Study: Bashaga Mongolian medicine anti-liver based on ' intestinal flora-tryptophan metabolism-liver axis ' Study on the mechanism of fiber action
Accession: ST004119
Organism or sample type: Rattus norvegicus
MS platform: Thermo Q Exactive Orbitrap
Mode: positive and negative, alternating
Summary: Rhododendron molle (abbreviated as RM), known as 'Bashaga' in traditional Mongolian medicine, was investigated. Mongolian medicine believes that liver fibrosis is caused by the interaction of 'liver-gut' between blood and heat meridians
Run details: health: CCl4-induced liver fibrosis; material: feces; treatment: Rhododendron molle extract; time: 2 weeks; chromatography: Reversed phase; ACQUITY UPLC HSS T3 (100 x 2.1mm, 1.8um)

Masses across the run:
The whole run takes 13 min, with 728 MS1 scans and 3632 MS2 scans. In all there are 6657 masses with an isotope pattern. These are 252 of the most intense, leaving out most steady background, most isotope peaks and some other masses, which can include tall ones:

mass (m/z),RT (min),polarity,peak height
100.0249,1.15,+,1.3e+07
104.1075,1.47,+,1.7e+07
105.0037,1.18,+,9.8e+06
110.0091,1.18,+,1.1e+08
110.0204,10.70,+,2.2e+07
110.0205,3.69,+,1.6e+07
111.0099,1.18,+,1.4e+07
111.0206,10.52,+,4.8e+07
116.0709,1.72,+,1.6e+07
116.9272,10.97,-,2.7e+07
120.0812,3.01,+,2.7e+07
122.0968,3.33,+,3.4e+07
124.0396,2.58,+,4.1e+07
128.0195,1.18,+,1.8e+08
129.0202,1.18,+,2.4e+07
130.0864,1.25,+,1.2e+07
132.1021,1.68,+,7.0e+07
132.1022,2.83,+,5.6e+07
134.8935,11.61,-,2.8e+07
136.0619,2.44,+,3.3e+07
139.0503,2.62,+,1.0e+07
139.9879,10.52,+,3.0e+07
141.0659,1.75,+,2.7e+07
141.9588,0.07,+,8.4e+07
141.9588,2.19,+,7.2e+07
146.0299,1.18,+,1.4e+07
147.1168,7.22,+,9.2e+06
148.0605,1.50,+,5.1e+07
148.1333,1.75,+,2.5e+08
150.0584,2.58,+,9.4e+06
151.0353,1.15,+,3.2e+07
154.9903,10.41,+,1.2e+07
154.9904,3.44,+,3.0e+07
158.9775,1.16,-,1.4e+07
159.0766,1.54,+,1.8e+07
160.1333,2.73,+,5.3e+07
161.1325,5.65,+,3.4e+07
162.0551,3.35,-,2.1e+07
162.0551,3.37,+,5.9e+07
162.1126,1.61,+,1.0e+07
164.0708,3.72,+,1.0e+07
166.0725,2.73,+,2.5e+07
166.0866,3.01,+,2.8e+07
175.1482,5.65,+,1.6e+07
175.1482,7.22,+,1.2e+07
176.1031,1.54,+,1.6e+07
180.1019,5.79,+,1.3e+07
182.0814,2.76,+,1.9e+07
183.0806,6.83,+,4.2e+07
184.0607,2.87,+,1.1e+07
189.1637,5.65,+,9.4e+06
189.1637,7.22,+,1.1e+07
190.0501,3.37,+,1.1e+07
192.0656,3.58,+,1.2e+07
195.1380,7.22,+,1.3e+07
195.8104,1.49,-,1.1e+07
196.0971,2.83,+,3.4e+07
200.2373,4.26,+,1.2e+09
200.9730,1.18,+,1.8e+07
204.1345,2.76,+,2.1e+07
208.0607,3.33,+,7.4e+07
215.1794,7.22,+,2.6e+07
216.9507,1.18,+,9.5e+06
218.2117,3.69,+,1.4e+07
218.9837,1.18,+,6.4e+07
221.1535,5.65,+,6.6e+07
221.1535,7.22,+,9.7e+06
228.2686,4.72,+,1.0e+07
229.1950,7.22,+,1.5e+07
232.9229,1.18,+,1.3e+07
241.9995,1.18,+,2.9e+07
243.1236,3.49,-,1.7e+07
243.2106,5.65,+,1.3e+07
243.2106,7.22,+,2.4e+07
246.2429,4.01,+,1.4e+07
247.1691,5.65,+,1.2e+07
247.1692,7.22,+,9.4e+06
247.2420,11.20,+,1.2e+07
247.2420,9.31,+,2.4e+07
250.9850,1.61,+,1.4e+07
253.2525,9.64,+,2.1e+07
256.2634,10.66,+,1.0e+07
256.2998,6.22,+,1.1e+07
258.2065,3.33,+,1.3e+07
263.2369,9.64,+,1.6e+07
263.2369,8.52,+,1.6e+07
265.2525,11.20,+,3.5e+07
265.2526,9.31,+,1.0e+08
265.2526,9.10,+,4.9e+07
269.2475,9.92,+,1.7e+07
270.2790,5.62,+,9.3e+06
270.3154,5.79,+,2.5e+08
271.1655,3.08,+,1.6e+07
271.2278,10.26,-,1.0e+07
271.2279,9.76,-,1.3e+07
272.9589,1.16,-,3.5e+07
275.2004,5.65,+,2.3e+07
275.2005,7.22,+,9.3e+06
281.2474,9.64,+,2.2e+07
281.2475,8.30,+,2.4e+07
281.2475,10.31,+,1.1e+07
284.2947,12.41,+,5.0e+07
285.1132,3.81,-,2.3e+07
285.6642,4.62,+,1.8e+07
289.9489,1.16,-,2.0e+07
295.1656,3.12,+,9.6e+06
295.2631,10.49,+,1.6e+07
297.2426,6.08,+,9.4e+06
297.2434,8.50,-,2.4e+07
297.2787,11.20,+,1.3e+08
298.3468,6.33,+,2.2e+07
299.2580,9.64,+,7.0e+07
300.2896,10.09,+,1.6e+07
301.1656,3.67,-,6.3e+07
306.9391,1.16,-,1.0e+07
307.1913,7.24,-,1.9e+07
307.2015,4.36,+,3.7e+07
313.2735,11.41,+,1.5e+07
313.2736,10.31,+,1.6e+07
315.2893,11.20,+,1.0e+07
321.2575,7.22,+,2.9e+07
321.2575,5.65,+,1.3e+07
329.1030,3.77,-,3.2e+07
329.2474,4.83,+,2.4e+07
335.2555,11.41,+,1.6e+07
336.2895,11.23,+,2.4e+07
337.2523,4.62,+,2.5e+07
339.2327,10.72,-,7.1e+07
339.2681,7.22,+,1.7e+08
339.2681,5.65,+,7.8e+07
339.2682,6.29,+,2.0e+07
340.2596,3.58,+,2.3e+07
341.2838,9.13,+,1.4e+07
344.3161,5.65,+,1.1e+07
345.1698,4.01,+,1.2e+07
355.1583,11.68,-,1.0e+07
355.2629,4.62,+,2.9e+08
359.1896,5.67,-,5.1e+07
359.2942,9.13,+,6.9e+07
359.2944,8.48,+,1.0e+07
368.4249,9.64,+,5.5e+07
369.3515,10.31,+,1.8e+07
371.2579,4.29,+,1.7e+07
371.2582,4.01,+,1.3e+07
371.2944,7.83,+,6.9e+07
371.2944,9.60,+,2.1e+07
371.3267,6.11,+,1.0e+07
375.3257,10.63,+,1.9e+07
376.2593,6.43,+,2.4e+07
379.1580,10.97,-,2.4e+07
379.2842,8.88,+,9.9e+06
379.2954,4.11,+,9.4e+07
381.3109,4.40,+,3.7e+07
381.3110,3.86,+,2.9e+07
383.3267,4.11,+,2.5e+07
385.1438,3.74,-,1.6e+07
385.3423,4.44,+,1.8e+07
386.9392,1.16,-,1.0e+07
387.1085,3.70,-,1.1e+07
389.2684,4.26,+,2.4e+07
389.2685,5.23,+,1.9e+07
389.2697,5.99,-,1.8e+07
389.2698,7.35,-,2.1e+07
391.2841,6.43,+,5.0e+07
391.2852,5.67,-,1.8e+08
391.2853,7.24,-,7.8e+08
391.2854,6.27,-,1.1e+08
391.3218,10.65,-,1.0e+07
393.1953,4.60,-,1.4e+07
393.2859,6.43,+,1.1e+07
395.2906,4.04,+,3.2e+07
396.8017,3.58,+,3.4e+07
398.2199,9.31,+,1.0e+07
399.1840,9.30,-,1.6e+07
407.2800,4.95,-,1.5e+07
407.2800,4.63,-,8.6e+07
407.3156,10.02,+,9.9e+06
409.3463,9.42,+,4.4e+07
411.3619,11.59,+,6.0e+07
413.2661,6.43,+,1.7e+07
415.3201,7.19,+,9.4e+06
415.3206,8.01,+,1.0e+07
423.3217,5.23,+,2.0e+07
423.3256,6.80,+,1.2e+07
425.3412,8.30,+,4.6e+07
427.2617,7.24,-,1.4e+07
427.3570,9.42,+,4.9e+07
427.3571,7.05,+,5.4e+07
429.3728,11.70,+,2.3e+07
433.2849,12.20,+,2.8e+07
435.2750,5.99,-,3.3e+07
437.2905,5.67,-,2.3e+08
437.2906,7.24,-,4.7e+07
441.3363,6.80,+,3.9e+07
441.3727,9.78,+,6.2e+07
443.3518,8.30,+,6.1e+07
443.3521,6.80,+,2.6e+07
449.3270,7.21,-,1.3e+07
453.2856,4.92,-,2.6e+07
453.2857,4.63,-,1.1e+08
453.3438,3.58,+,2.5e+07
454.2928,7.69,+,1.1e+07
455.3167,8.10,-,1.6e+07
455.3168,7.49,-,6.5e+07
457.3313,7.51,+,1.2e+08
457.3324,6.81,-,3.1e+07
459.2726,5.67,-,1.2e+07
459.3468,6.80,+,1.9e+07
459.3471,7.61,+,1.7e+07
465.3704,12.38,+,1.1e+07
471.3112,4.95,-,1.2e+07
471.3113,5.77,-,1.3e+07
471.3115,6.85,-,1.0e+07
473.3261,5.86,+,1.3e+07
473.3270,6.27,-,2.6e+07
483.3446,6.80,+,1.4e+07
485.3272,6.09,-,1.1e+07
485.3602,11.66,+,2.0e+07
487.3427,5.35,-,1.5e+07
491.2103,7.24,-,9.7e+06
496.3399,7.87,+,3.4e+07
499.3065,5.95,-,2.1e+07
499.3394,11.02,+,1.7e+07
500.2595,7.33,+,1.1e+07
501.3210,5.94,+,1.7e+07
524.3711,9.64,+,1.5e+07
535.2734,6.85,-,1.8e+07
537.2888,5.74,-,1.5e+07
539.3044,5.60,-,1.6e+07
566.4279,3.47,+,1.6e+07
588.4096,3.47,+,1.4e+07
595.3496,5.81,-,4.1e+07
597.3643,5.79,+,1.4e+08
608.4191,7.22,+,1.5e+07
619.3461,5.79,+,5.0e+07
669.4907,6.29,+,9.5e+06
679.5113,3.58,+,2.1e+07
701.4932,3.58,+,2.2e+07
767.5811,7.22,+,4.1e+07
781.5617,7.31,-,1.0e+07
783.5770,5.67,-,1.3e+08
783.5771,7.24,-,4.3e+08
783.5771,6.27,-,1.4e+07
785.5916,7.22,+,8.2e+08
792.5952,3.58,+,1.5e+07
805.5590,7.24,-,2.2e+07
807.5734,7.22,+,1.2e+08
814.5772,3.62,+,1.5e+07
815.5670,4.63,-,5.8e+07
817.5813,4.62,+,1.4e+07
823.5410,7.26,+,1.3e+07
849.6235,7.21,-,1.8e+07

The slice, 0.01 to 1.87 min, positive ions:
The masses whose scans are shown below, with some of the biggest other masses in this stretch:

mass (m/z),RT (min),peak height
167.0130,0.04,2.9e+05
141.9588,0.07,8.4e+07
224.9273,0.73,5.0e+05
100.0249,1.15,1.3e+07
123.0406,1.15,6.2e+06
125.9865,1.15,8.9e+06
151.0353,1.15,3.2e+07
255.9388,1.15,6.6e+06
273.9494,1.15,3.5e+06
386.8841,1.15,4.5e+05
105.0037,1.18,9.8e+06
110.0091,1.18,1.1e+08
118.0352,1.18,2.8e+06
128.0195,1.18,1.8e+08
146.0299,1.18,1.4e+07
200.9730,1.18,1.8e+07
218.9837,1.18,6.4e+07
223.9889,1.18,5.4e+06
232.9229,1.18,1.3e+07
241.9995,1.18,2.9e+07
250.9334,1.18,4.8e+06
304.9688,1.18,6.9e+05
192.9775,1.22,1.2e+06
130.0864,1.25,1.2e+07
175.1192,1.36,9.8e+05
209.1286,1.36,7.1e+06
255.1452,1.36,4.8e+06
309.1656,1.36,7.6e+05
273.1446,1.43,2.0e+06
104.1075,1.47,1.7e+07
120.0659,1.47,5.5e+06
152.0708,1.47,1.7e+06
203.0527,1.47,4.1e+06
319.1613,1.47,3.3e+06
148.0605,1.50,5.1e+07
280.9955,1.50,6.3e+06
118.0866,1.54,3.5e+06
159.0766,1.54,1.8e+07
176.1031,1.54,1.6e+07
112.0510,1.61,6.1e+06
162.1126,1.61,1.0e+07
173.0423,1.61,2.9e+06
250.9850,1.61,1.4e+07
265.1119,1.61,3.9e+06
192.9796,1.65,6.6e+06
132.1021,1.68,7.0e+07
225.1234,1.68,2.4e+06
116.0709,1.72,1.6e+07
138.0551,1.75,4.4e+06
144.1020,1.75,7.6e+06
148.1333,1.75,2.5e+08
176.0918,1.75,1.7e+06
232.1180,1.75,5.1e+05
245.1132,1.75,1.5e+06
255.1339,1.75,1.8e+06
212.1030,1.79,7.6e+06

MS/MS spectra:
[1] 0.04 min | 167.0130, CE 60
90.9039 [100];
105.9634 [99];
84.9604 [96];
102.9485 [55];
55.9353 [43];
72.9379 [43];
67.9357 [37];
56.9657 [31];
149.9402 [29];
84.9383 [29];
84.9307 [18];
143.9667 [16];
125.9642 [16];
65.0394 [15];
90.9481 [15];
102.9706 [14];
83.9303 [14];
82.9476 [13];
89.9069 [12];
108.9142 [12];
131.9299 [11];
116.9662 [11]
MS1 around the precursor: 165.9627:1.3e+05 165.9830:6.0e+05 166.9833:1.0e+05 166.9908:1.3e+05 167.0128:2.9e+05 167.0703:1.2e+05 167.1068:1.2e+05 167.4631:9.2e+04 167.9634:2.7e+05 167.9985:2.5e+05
Likely inorganic or metal-containing ion. The spectrum may be mixed.

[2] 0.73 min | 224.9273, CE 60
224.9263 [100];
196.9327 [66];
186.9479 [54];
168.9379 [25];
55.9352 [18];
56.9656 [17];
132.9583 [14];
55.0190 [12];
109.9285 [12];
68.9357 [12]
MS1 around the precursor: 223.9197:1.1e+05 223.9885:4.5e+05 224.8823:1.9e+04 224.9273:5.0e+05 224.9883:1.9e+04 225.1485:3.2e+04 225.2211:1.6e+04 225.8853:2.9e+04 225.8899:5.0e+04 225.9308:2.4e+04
Likely inorganic or metal-containing ion.

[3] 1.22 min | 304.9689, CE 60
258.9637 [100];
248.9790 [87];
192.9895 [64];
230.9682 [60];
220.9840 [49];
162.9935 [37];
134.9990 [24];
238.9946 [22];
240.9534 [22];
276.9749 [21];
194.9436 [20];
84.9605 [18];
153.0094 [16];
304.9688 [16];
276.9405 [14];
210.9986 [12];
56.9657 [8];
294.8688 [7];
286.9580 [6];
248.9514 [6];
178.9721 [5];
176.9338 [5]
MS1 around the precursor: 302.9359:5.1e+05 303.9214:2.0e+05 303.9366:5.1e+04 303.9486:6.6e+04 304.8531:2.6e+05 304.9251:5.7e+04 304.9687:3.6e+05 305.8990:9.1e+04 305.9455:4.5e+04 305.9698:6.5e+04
Likely inorganic or metal-containing ion.

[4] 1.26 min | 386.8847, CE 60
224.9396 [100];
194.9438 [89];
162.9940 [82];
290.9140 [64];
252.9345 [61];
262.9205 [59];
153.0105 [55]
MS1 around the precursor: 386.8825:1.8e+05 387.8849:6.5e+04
Likely inorganic or metal-containing ion.

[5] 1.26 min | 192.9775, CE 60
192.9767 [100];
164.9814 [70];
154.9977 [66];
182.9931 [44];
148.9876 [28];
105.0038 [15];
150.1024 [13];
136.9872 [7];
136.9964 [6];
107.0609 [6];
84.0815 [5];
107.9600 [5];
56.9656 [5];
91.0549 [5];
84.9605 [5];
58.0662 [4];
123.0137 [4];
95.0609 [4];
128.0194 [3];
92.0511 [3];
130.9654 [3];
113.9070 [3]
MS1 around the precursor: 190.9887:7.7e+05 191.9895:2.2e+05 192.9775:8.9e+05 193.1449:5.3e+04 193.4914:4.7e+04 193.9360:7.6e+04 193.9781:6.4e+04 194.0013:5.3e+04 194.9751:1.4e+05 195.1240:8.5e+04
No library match. No confident formula. Mass differences fit CO2 to 148.9876.

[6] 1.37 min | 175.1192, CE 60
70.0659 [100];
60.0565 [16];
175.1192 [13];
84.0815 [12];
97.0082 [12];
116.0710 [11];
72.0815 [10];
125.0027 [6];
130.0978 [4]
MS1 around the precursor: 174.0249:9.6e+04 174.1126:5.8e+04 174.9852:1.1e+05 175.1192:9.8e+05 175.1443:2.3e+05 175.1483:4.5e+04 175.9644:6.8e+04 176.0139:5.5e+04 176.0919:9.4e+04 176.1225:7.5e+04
Likely Arginine, NC(N)=NCCCC(N)C(=O)O (C6H14N4O2, [M+H]+). Class: Carboxylic acids and derivatives.
Possible structures for C6H14N4O2 [M+H]+ (probability):
  Arginine, NC(N)=NCCCC(N)C(=O)O 0.86
  not listed 0.14
Assigned peaks:
  175.1192 C6H15N4O2+ (precursor)
  130.0978 C5H12N3O+ (loss of CH3NO)
  116.0710 C5H10NO2+ from *CCCC(N)C(=O)O
  84.0815 C5H10N+ (loss of CH5N3O2)
  72.0815 C4H10N+
  70.0659 C4H8N+

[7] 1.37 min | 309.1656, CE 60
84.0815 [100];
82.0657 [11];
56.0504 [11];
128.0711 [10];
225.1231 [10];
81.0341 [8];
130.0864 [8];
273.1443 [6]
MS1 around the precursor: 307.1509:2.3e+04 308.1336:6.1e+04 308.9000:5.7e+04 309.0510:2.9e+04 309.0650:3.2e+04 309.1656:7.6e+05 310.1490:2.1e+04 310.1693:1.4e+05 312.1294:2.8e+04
Level 3: C12H24N2O7 | [M+H]+ | fructosyl-lysine or isomer | NC(CCCCNCC(=O)C(O)C(O)C(O)CO)C(=O)O. Class: Carboxylic acids and derivatives.
Assigned peaks:
  130.0864 C6H12NO2+
  128.0711 C6H10NO2+
  84.0815 C5H10N+
  82.0657 C5H8N+
  81.0341 C5H5O+
  56.0504 C3H6N+

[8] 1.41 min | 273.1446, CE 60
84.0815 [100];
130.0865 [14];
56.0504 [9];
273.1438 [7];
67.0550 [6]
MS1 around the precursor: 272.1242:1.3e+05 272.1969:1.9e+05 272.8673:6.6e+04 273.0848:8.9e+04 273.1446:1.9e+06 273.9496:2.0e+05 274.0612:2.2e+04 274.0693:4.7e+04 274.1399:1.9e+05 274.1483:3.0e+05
Appears at about the same time as scan 7, and the two masses fit one molecule, C12H24N2O7, as [M+H]+ there and [M+H-2H2O]+ here. The ion is then C12H21N2O5+.
Assigned peaks:
  273.1438 C12H21N2O5+ (precursor)
  130.0865 C6H12NO2+
  84.0815 C5H10N+
  67.0550 C5H7+
  56.0504 C3H6N+

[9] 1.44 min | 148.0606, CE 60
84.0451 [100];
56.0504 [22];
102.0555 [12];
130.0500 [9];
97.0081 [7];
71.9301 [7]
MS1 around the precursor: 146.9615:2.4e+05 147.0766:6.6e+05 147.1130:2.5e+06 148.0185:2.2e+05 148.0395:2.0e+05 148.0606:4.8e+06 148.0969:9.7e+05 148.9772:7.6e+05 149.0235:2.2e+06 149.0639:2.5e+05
C5H9NO4, seen as [M+H]+; assigned to glutamic acid, NC(CCC(=O)O)C(=O)O. Class: Carboxylic acids and derivatives.
Possible structures for C5H9NO4 [M+H]+ (probability):
  glutamic acid, NC(CCC(=O)O)C(=O)O 0.90
  not listed 0.10
Assigned peaks:
  130.0500 C5H8NO3+ (loss of H2O)
  102.0555 C4H8NO2+ (loss of CH2O2)
  84.0451 C4H6NO+ (loss of CH2O2 + H2O)
  56.0504 C3H6N+ (loss of C2H4O4)

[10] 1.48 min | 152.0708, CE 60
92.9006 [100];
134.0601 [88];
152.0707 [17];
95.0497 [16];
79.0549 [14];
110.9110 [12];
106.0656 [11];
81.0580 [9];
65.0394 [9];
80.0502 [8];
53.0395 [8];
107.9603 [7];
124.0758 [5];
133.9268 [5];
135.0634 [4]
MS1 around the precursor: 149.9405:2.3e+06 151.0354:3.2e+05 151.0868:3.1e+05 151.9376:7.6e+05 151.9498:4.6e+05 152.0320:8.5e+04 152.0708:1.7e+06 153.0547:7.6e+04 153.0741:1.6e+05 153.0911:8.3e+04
Ion formula C8H10NO2+; adduct and structure open.
Possible structures (probability):
  pyridoxine, Cc1ncc(CO)c(CO)c1O as [M+H-H2O]+ 0.28
  2-Amino-3-methylbenzoic acid, Cc1cccc(C(=O)O)c1N as [M+H]+ 0.05
  not listed 0.67
Assigned peaks:
  152.0707 C8H10NO2+ (precursor)
  134.0601 C8H8NO+ (loss of H2O)
  124.0758 C7H10NO+ (loss of CO)
  106.0656 C7H8N+ (loss of CH2O2)
  95.0497 C6H7O+ (loss of C2H3NO)
  80.0502 C5H6N+ (loss of C3H4O2)
  79.0549 C6H7+ (loss of C2H3NO2)
  65.0394 C5H5+ (loss of C3H5NO2)
  53.0395 C4H5+ (loss of C4H5NO2)

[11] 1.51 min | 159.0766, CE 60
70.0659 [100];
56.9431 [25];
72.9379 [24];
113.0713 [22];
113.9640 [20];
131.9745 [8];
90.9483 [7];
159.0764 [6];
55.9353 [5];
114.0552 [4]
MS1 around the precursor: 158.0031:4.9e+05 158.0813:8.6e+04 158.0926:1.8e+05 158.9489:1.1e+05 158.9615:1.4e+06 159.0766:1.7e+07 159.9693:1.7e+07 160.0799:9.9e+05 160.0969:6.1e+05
Ion formula C6H11N2O3+; adduct and structure open. Class: Carboxylic acids and derivatives.
Assigned peaks:
  159.0764 C6H11N2O3+ (precursor)
  114.0552 C5H8NO2+ (loss of CH3NO)
  113.0713 C5H9N2O+ (loss of CH2O2)
  70.0659 C4H8N+ (loss of C2H3NO3)

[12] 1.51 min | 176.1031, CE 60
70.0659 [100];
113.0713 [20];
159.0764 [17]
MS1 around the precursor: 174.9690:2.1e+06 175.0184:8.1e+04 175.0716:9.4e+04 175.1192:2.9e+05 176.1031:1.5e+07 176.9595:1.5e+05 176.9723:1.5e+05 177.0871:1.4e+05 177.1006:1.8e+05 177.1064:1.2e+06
Level 2: Citrulline | C6H13N3O3 | [M+H]+ | N=C(O)NCCCC(N)C(=O)O. Class: Carboxylic acids and derivatives.
Assigned peaks:
  159.0764 C6H11N2O3+ (loss of NH3)
  113.0713 C5H9N2O+ (loss of CH5NO2)
  70.0659 C4H8N+

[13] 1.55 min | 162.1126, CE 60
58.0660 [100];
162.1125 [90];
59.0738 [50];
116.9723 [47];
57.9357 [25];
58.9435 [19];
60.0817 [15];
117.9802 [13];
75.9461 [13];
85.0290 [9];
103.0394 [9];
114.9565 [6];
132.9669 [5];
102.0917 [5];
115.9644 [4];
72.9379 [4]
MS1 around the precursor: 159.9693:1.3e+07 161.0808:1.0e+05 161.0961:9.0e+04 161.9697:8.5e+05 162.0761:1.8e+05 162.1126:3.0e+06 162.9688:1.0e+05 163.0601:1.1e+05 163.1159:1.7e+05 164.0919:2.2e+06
Ion formula C7H16NO3+; adduct and structure open.
Assigned peaks:
  162.1125 C7H16NO3+ (precursor)
  103.0394 C4H7O3+ (loss of C3H9N)
  102.0917 C5H12NO+ (loss of C2H4O2)
  85.0290 C4H5O2+
  60.0817 C3H10N+
  58.0660 C3H8N+

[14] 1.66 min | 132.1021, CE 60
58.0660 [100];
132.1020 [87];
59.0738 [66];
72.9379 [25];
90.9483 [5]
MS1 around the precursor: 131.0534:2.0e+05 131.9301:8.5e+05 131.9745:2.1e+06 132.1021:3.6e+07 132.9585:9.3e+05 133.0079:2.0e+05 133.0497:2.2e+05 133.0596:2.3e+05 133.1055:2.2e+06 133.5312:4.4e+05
Ion formula C6H14NO2+; adduct and structure open.
Possible structures (probability):
  Alanine betaine, CC(C(=O)[O-])[N+](C)(C)C as [M+H]+ 0.38
  Beta-alanine betaine, C[N+](C)(C)CCC(=O)[O-] as [M+H]+ 0.05
  (3-hydroxy-2-oxopropyl)-trimethylazanium, C[N+](C)(C)CC(=O)CO as [M]+ 0.05
  (1-hydroxy-2-oxopropyl)-trimethylazanium, CC(=O)C(O)[N+](C)(C)C as [M]+ 0.04
  not listed 0.48
Assigned peaks:
  132.1020 C6H14NO2+ (precursor)
  58.0660 C3H8N+ (loss of C3H6O2)

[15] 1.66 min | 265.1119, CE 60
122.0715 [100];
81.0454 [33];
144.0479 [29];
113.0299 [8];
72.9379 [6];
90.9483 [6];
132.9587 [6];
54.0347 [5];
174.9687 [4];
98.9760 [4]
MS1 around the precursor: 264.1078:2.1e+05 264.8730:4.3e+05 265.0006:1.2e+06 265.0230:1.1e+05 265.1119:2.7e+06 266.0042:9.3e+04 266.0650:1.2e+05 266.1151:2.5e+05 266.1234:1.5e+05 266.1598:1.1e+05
Putatively Thiamine (C12H17N4OS, [M]+): Cc1ncc(C[n+]2csc(CCO)c2C)c(=N)[nH]1. Class: Organoheterocyclic compounds > Diazines.
Assigned peaks:
  144.0479 C6H10NOS+
  122.0715 C6H8N3+ from *Cc1cnc(C)[nH]c1=N
  81.0454 C4H5N2+
  54.0347 C3H4N+

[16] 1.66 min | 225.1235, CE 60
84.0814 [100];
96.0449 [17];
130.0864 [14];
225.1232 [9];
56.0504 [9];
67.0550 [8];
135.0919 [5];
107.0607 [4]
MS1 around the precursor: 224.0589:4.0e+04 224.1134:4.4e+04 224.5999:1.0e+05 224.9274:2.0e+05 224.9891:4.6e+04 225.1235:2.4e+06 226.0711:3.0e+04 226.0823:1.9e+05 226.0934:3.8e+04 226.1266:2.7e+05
Ion formula C11H17N2O3+; adduct and structure open. Class: Carboxylic acids and derivatives.
Possible structures (probability):
  2-amino-6-(3-hydroxypyridin-1-ium-1-yl)hexanoic acid, NC(CCCC[n+]1cccc(O)c1)C(=O)O as [M]+ 0.22
  NC(CCCCn1ccc(=O)cc1)C(=O)O as [M+H]+ (in silico) 0.06
  not listed 0.72
Assigned peaks:
  225.1232 C11H17N2O3+ (precursor)
  135.0919 C8H11N2+ (loss of C3H6O3)
  130.0864 C6H12NO2+ (loss of C5H5NO)
  107.0607 C6H7N2+
  96.0449 C5H6NO+
  84.0814 C5H10N+
  67.0550 C5H7+
  56.0504 C3H6N+

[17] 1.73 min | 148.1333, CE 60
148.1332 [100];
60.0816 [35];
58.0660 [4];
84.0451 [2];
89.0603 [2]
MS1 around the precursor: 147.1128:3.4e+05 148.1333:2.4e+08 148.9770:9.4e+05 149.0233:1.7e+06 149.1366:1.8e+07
Ion formula C7H18NO2+; adduct and structure open. Class: Organonitrogen compounds.
Possible structures for C7H18NO2 [M]+ (probability):
  2-(2-hydroxyethoxy)ethyl-trimethylazanium, C[N+](C)(C)CCOCCO 0.14
  CC(O)C(O)C[N+](C)(C)C (in silico) 0.08
  2,4-dihydroxybutyl(trimethyl)azanium, C[N+](C)(C)CC(O)CCO 0.05
  not listed 0.73
Assigned peaks:
  148.1332 C7H18NO2+ (precursor)
  60.0816 C3H10N+ (loss of C4H8O2)
  58.0660 C3H8N+ (loss of C4H10O2)

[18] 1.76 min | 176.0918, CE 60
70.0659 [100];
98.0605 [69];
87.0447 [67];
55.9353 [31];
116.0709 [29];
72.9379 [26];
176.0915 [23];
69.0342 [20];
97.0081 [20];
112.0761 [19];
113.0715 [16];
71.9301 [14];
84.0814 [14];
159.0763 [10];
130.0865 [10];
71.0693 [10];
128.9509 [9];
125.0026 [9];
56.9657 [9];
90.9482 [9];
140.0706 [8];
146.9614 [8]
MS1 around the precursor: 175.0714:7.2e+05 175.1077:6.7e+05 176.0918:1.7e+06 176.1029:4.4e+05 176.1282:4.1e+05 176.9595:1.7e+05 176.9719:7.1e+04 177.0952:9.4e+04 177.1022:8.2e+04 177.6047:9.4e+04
Likely formula C7H13NO4 ([M+H]+, ion C7H14NO4+). Class: Carboxylic acids and derivatives.
Possible structures for C7H13NO4 [M+H]+ (probability):
  Spermidic acid, O=C(O)CCCNCCC(=O)O 0.39
  not listed 0.61
Assigned peaks:
  176.0915 C7H14NO4+ (precursor)
  140.0706 C7H10NO2+ (loss of 2 H2O)
  130.0865 C6H12NO2+ (loss of CH2O2)
  116.0709 C5H10NO2+ (loss of C2H4O2)
  112.0761 C6H10NO+ (loss of CH2O2 + H2O)
  98.0605 C5H8NO+ (loss of C2H6O3)
  87.0447 C4H7O2+ (loss of C3H7NO2)
  84.0814 C5H10N+ (loss of C2H4O4)
  70.0659 C4H8N+
  69.0342 C4H5O+

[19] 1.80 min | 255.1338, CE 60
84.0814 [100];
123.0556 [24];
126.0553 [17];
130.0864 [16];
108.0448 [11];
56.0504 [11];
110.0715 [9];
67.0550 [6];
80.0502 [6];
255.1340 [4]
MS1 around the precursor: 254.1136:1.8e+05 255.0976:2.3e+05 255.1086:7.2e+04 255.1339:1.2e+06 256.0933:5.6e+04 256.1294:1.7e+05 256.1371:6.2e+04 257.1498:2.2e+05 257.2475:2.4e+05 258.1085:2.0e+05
Ion formula C12H19N2O4+; adduct and structure open. Class: Carboxylic acids and derivatives.
Possible structures (probability):
  NC(CCCC[n+]1cc(O)cc(CO)c1)C(=O)O as [M]+ 0.12
  Pyridosine, Cc1cc(=O)c(O)cn1CCCCC(N)C(=O)O as [M+H]+ 0.10
  Cc1c(O)c(=O)ccn1CCCCC(N)C(=O)O as [M+H]+ 0.04
  not listed 0.74
Assigned peaks:
  255.1340 C12H19N2O4+ (precursor)
  130.0864 C6H12NO2+
  126.0553 C6H8NO2+
  123.0556 C6H7N2O+
  108.0448 C6H6NO+
  84.0814 C5H10N+
  80.0502 C5H6N+
  67.0550 C5H7+
  56.0504 C3H6N+

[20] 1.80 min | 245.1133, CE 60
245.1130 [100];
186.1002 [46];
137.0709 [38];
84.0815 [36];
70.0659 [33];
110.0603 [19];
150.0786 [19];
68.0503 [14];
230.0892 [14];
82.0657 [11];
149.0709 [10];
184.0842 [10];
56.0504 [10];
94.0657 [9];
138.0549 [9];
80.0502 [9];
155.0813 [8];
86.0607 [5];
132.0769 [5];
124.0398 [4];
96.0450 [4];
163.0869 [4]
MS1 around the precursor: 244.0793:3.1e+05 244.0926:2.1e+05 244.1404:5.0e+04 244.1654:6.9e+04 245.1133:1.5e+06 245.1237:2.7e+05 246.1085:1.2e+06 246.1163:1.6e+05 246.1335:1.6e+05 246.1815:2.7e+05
C10H16N2O5, seen as [M+H]+; assigned to palythine, COC1C(=N)CC(O)(CO)CC1=NCC(=O)O. Class: Carboxylic acids and derivatives.
Possible structures for C10H16N2O5 [M+H]+ (probability):
  palythine, COC1C(=N)CC(O)(CO)CC1=NCC(=O)O 0.91
  not listed 0.09
Assigned peaks:
  245.1130 C10H17N2O5+ (precursor)
  184.0842 C8H12N2O3+•
  163.0869 C9H11N2O+
  155.0813 C7H11N2O2+ (loss of C3H6O3)
  150.0786 C8H10N2O+•
  149.0709 C8H9N2O+
  138.0549 C7H8NO2+
  137.0709 C7H9N2O+
  124.0398 C6H6NO2+
  110.0603 C6H8NO+
  96.0450 C5H6NO+
  94.0657 C6H8N+
  86.0607 C4H8NO+
  84.0815 C5H10N+
  82.0657 C5H8N+
  80.0502 C5H6N+
  70.0659 C4H8N+
  68.0503 C4H6N+
  56.0504 C3H6N+

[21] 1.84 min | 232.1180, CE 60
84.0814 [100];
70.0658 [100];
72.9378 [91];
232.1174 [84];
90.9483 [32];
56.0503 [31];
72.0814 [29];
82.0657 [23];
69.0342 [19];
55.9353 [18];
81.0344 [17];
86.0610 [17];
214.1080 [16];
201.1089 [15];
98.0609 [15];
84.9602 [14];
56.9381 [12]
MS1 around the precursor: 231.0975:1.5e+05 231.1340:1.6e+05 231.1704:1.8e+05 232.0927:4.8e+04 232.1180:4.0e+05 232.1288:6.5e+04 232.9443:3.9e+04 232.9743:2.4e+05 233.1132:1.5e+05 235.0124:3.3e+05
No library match. No confident formula. Mass differences fit H2O to 214.1080, C6H10O4 to 86.0610, C6H10O5 to 70.0658. Low-mass fragments fit 98.0609 C5H8NO+, 84.0814 C5H10N+, 82.0657 C5H8N+, 72.0814 C4H10N+, 70.0658 C4H8N+, 69.0342 C4H5O+.

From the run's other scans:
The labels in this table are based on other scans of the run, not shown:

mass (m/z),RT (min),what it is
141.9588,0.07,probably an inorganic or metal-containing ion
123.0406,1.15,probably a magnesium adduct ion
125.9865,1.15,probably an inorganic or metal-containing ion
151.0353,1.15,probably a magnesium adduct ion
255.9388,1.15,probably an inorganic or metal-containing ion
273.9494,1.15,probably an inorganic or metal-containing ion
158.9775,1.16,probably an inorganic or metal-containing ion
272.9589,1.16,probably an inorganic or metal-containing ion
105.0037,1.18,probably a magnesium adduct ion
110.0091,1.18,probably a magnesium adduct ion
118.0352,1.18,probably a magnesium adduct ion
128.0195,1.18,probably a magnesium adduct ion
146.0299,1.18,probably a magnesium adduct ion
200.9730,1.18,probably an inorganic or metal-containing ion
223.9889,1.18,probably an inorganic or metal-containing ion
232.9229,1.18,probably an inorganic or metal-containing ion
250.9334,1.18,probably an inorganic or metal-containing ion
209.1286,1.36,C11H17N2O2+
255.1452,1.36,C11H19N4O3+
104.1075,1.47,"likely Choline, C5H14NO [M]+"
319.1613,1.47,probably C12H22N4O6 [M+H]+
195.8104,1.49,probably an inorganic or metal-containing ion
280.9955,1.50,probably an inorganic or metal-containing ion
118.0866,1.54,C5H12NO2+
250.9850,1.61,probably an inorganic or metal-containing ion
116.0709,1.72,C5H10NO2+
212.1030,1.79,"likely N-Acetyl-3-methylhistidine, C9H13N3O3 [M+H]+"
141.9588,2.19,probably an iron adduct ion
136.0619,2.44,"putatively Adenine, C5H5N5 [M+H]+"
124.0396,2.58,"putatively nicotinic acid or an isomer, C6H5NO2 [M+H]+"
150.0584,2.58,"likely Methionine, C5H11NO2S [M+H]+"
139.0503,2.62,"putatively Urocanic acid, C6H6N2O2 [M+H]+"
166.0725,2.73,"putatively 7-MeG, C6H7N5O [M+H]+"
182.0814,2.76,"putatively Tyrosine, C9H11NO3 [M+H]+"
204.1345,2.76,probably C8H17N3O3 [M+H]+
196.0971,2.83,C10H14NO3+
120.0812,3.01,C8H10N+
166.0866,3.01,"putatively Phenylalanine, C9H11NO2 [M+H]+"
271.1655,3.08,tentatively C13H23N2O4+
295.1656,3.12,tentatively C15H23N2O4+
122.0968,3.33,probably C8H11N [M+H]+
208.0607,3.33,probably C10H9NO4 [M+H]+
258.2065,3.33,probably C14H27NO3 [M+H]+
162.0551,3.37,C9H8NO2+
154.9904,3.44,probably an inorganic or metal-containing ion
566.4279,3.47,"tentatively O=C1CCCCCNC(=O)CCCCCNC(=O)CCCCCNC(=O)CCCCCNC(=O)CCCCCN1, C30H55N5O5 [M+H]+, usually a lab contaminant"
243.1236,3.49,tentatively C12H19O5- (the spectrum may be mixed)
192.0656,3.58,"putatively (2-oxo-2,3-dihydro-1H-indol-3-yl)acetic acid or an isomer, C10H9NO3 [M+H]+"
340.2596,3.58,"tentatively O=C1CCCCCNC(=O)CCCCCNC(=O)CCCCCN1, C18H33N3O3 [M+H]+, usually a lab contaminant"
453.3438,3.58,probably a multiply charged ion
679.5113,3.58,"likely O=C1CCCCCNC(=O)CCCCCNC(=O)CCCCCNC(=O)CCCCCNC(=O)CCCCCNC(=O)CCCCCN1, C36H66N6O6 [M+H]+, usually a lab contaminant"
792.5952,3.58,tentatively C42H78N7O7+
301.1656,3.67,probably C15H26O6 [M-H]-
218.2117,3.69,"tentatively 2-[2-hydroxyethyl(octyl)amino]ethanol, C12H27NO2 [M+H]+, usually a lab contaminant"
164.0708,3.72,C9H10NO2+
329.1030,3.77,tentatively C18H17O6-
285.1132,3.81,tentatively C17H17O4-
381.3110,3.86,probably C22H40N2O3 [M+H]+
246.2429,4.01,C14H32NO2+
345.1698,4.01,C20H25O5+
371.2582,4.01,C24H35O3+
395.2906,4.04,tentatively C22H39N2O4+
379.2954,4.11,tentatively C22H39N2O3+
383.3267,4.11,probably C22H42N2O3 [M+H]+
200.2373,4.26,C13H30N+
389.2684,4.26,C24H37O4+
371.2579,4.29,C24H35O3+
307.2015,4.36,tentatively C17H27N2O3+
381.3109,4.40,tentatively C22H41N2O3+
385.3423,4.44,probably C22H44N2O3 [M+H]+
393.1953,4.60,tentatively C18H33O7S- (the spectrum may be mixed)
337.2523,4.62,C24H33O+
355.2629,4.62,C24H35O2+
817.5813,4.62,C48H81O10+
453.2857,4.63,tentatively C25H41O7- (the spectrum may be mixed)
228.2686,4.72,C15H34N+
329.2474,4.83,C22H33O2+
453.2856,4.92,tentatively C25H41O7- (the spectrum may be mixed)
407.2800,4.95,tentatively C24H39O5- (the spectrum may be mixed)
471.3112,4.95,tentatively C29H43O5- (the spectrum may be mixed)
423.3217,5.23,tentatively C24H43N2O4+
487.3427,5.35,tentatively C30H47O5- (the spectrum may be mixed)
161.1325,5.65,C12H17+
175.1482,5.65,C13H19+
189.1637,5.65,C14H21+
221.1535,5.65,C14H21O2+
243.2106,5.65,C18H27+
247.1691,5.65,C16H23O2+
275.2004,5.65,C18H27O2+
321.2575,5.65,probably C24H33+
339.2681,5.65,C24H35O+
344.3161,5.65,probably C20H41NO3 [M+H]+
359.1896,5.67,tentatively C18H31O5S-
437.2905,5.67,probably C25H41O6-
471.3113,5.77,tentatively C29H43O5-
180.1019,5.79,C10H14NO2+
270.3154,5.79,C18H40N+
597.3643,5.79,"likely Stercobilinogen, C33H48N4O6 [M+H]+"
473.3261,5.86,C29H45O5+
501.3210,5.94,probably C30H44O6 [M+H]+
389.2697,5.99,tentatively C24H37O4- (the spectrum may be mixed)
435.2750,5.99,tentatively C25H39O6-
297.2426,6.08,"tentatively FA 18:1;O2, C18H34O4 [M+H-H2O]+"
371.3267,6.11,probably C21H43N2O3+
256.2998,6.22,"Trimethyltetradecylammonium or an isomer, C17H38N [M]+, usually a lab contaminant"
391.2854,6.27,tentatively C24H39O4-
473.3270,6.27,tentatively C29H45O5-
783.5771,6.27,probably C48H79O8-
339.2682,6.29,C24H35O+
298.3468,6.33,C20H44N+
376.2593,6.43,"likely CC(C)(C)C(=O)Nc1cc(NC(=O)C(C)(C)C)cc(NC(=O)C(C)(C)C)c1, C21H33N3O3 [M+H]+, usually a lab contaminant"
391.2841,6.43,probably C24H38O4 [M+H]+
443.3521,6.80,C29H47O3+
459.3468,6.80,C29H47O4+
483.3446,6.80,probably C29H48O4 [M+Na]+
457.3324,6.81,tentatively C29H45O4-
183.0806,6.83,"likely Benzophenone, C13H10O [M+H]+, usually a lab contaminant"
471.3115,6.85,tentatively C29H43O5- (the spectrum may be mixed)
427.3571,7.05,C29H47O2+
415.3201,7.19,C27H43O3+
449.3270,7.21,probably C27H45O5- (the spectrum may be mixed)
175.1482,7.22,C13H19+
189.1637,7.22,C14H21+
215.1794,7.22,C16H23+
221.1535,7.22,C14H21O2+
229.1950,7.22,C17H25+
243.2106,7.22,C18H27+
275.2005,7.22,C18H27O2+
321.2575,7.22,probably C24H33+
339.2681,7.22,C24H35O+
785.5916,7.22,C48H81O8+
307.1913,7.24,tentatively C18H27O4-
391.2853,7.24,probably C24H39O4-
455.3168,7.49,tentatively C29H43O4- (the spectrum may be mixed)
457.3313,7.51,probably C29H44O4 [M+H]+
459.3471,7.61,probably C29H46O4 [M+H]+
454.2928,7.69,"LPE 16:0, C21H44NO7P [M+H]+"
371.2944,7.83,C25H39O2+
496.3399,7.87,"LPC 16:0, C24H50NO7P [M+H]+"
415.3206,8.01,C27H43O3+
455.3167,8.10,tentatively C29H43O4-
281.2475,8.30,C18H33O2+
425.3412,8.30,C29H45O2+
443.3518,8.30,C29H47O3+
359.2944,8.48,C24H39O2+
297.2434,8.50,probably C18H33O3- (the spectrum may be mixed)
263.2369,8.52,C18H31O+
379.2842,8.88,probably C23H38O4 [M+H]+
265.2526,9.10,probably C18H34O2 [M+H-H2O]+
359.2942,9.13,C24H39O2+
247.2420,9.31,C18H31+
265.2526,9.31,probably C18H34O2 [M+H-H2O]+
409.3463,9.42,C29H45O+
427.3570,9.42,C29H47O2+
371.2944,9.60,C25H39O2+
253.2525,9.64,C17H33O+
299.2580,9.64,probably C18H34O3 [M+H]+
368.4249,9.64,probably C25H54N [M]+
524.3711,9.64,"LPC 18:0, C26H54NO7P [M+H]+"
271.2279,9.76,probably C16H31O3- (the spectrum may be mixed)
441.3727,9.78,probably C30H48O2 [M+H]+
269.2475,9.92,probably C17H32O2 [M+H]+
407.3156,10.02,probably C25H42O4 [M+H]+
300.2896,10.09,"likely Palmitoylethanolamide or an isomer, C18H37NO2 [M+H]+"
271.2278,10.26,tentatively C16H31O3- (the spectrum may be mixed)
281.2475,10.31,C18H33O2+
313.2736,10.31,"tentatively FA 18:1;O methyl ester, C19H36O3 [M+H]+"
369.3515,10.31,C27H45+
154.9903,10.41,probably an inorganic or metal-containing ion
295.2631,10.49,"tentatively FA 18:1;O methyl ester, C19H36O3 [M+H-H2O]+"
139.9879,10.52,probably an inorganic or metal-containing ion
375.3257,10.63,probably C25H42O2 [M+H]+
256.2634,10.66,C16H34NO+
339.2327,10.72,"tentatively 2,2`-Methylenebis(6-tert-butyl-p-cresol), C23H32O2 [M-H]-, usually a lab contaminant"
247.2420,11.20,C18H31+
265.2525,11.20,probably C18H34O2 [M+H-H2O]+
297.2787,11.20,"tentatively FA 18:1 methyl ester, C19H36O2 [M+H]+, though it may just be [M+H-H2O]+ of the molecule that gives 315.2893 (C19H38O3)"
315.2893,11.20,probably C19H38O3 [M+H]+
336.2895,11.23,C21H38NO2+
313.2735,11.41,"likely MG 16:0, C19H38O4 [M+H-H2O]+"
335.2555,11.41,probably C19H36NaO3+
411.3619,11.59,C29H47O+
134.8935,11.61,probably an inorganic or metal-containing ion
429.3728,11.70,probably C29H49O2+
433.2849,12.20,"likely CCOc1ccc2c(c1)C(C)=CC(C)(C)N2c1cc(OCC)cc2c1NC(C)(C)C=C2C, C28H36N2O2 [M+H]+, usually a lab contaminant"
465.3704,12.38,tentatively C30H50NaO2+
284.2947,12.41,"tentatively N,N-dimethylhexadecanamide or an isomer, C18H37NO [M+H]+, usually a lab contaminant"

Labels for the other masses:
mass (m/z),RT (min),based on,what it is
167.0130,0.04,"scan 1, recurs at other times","probably an inorganic or metal-containing ion (perhaps background, or a peak's tail)"
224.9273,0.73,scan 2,probably an inorganic or metal-containing ion
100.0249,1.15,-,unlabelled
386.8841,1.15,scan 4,probably an inorganic or metal-containing ion
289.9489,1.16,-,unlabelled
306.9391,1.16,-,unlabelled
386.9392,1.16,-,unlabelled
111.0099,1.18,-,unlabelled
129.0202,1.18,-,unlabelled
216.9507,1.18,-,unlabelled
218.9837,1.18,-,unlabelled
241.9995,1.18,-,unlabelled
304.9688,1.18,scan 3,probably an inorganic or metal-containing ion
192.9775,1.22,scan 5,unlabelled
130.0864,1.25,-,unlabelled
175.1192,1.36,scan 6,"likely Arginine, C6H14N4O2 [M+H]+"
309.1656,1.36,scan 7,"tentatively fructosyl-lysine or an isomer, C12H24N2O7 [M+H]+"
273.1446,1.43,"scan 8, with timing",probably [M+H-2H2O]+ of the molecule that gives 309.1656 (tentatively fructosyl-lysine or an isomer)
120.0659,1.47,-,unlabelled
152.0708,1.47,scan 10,C8H10NO2+
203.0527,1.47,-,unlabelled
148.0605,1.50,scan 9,"glutamic acid, C5H9NO4 [M+H]+"
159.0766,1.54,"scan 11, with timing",probably [M+H-NH3]+ of the molecule that gives 176.1031 (putatively Citrulline)
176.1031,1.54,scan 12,"putatively Citrulline, C6H13N3O3 [M+H]+"
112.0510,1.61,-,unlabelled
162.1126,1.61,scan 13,C7H16NO3+
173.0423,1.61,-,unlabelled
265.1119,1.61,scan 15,"putatively Thiamine, C12H17N4OS [M]+"
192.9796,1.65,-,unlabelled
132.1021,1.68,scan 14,C6H14NO2+
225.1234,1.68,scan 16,C11H17N2O3+
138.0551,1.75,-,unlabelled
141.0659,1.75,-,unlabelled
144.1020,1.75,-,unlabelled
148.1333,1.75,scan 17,C7H18NO2+
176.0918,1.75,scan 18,probably C7H13NO4 [M+H]+
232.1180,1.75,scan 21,unlabelled
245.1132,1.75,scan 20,"palythine, C10H16N2O5 [M+H]+"
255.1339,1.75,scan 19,C12H19N2O4+
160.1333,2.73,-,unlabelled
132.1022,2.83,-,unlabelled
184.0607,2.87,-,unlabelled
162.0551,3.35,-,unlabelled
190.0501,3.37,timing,probably [M+H-H2O]+ of the molecule that gives 208.0607 (C10H9NO4)
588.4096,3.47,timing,"probably [M+Na]+ of the molecule that gives 566.4279 (C30H55N5O5), usually a lab contaminant"
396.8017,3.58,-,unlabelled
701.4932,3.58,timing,"probably [M+Na]+ of the molecule that gives 679.5113 (C36H66N6O6), usually a lab contaminant"
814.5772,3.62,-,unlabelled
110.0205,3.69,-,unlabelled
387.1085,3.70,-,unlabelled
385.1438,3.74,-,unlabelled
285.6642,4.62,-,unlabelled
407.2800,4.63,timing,probably [M-H]- of the molecule that gives 453.2857 (tentatively C24H40O5)
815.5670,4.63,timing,probably [2M-H]- of the molecule that gives 453.2857 (tentatively C24H40O5)
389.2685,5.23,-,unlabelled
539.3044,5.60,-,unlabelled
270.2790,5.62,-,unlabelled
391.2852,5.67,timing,probably [M-H]- of the molecule that gives 437.2905 (C24H40O4)
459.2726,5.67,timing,probably [M-H+HCOONa]- of the molecule that gives 437.2905 (C24H40O4)
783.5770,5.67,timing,probably [2M-H]- of the molecule that gives 437.2905 (C24H40O4)
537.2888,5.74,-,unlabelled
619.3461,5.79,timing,probably [M+Na]+ of the molecule that gives 597.3643 (likely Stercobilinogen)
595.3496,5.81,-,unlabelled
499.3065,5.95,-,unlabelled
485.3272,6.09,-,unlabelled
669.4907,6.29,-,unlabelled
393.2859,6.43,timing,"probably [M+NH4]+ of the molecule that gives 376.2593 (C21H33N3O3), usually a lab contaminant"
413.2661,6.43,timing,probably [M+Na]+ of the molecule that gives 391.2841 (C24H38O4)
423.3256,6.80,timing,probably [M+H-2H2O]+ of the molecule that gives 459.3468 (C29H46O4)
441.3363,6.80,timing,probably [M+H-H2O]+ of the molecule that gives 459.3468 (C29H46O4)
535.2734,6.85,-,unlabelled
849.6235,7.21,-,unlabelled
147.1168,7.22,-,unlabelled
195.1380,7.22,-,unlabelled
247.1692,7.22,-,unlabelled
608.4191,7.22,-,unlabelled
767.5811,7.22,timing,probably [M+H-H2O]+ of the molecule that gives 785.5916 (C48H80O8)
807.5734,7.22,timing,probably [M+Na]+ of the molecule that gives 785.5916 (C48H80O8)
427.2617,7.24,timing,probably [M+Cl]- of the molecule that gives 391.2853 (C24H40O4)
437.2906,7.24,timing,probably [M+HCOO]- of the molecule that gives 391.2853 (C24H40O4)
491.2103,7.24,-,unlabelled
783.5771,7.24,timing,probably [2M-H]- of the molecule that gives 391.2853 (C24H40O4)
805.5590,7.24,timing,probably [2M+Na-2H]- of the molecule that gives 391.2853 (C24H40O4)
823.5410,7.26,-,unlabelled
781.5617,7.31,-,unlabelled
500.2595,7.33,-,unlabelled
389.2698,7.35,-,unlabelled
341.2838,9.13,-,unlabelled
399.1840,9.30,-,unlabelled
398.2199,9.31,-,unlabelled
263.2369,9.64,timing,probably [M+H-2H2O]+ of the molecule that gives 299.2580 (C18H34O3)
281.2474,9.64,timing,probably [M+H-H2O]+ of the molecule that gives 299.2580 (C18H34O3)
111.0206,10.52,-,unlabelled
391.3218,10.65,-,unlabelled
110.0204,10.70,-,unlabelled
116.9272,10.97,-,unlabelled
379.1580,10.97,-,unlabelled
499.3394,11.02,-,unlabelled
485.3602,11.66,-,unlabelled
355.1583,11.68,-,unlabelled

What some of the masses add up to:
- At 1.36 min, 2 masses probably come from one molecule, tentatively fructosyl-lysine or an isomer (C12H24N2O7): 309.1656 [M+H]+ and 273.1446 [M+H-2H2O]+.
- At 1.54 min, 2 masses probably come from one molecule, putatively Citrulline (C6H13N3O3): 176.1031 [M+H]+ and 159.0766 [M+H-NH3]+.
- At 3.33 min, 2 masses probably come from one molecule, C10H9NO4: 208.0607 [M+H]+ and 190.0501 [M+H-H2O]+.
- At 3.47 min, 2 masses probably come from one molecule, tentatively O=C1CCCCCNC(=O)CCCCCNC(=O)CCCCCNC(=O)CCCCCNC(=O)CCCCCN1 (C30H55N5O5), usually a lab contaminant: 566.4279 [M+H]+ and 588.4096 [M+Na]+.
- At 3.58 min, 2 masses probably come from one molecule, likely O=C1CCCCCNC(=O)CCCCCNC(=O)CCCCCNC(=O)CCCCCNC(=O)CCCCCNC(=O)CCCCCN1 (C36H66N6O6), usually a lab contaminant: 679.5113 [M+H]+ and 701.4932 [M+Na]+.
- At 4.63 min, 3 masses probably come from one molecule, C24H40O5: 453.2857 [M+HCOO]-, 407.2800 [M-H]- and 815.5670 [2M-H]-.
- At 5.67 min, 4 masses probably come from one molecule, C24H40O4: 437.2905 [M+HCOO]-, 391.2852 [M-H]-, 459.2726 [M-H+HCOONa]- and 783.5770 [2M-H]-.
- At 5.79 min, 2 masses probably come from one molecule, likely Stercobilinogen (C33H48N4O6): 597.3643 [M+H]+ and 619.3461 [M+Na]+.
- At 6.43 min, 2 masses probably come from one molecule, likely CC(C)(C)C(=O)Nc1cc(NC(=O)C(C)(C)C)cc(NC(=O)C(C)(C)C)c1 (C21H33N3O3), usually a lab contaminant: 376.2593 [M+H]+ and 393.2859 [M+NH4]+.
- At 6.43 min, 2 masses probably come from one molecule, C24H38O4: 391.2841 [M+H]+ and 413.2661 [M+Na]+.
- At 6.80 min, 3 masses probably come from one molecule, C29H46O4: 459.3468 [M+H]+, 441.3363 [M+H-H2O]+ and 423.3256 [M+H-2H2O]+.
- At 7.22 min, 3 masses probably come from one molecule, C48H80O8: 785.5916 [M+H]+, 807.5734 [M+Na]+ and 767.5811 [M+H-H2O]+.
- At 7.24 min, 5 masses probably come from one molecule, C24H40O4: 391.2853 [M-H]-, 437.2906 [M+HCOO]-, 427.2617 [M+Cl]-, 783.5771 [2M-H]- and 805.5590 [2M+Na-2H]-.
- At 9.64 min, 3 masses probably come from one molecule, C18H34O3: 299.2580 [M+H]+, 281.2474 [M+H-H2O]+ and 263.2369 [M+H-2H2O]+.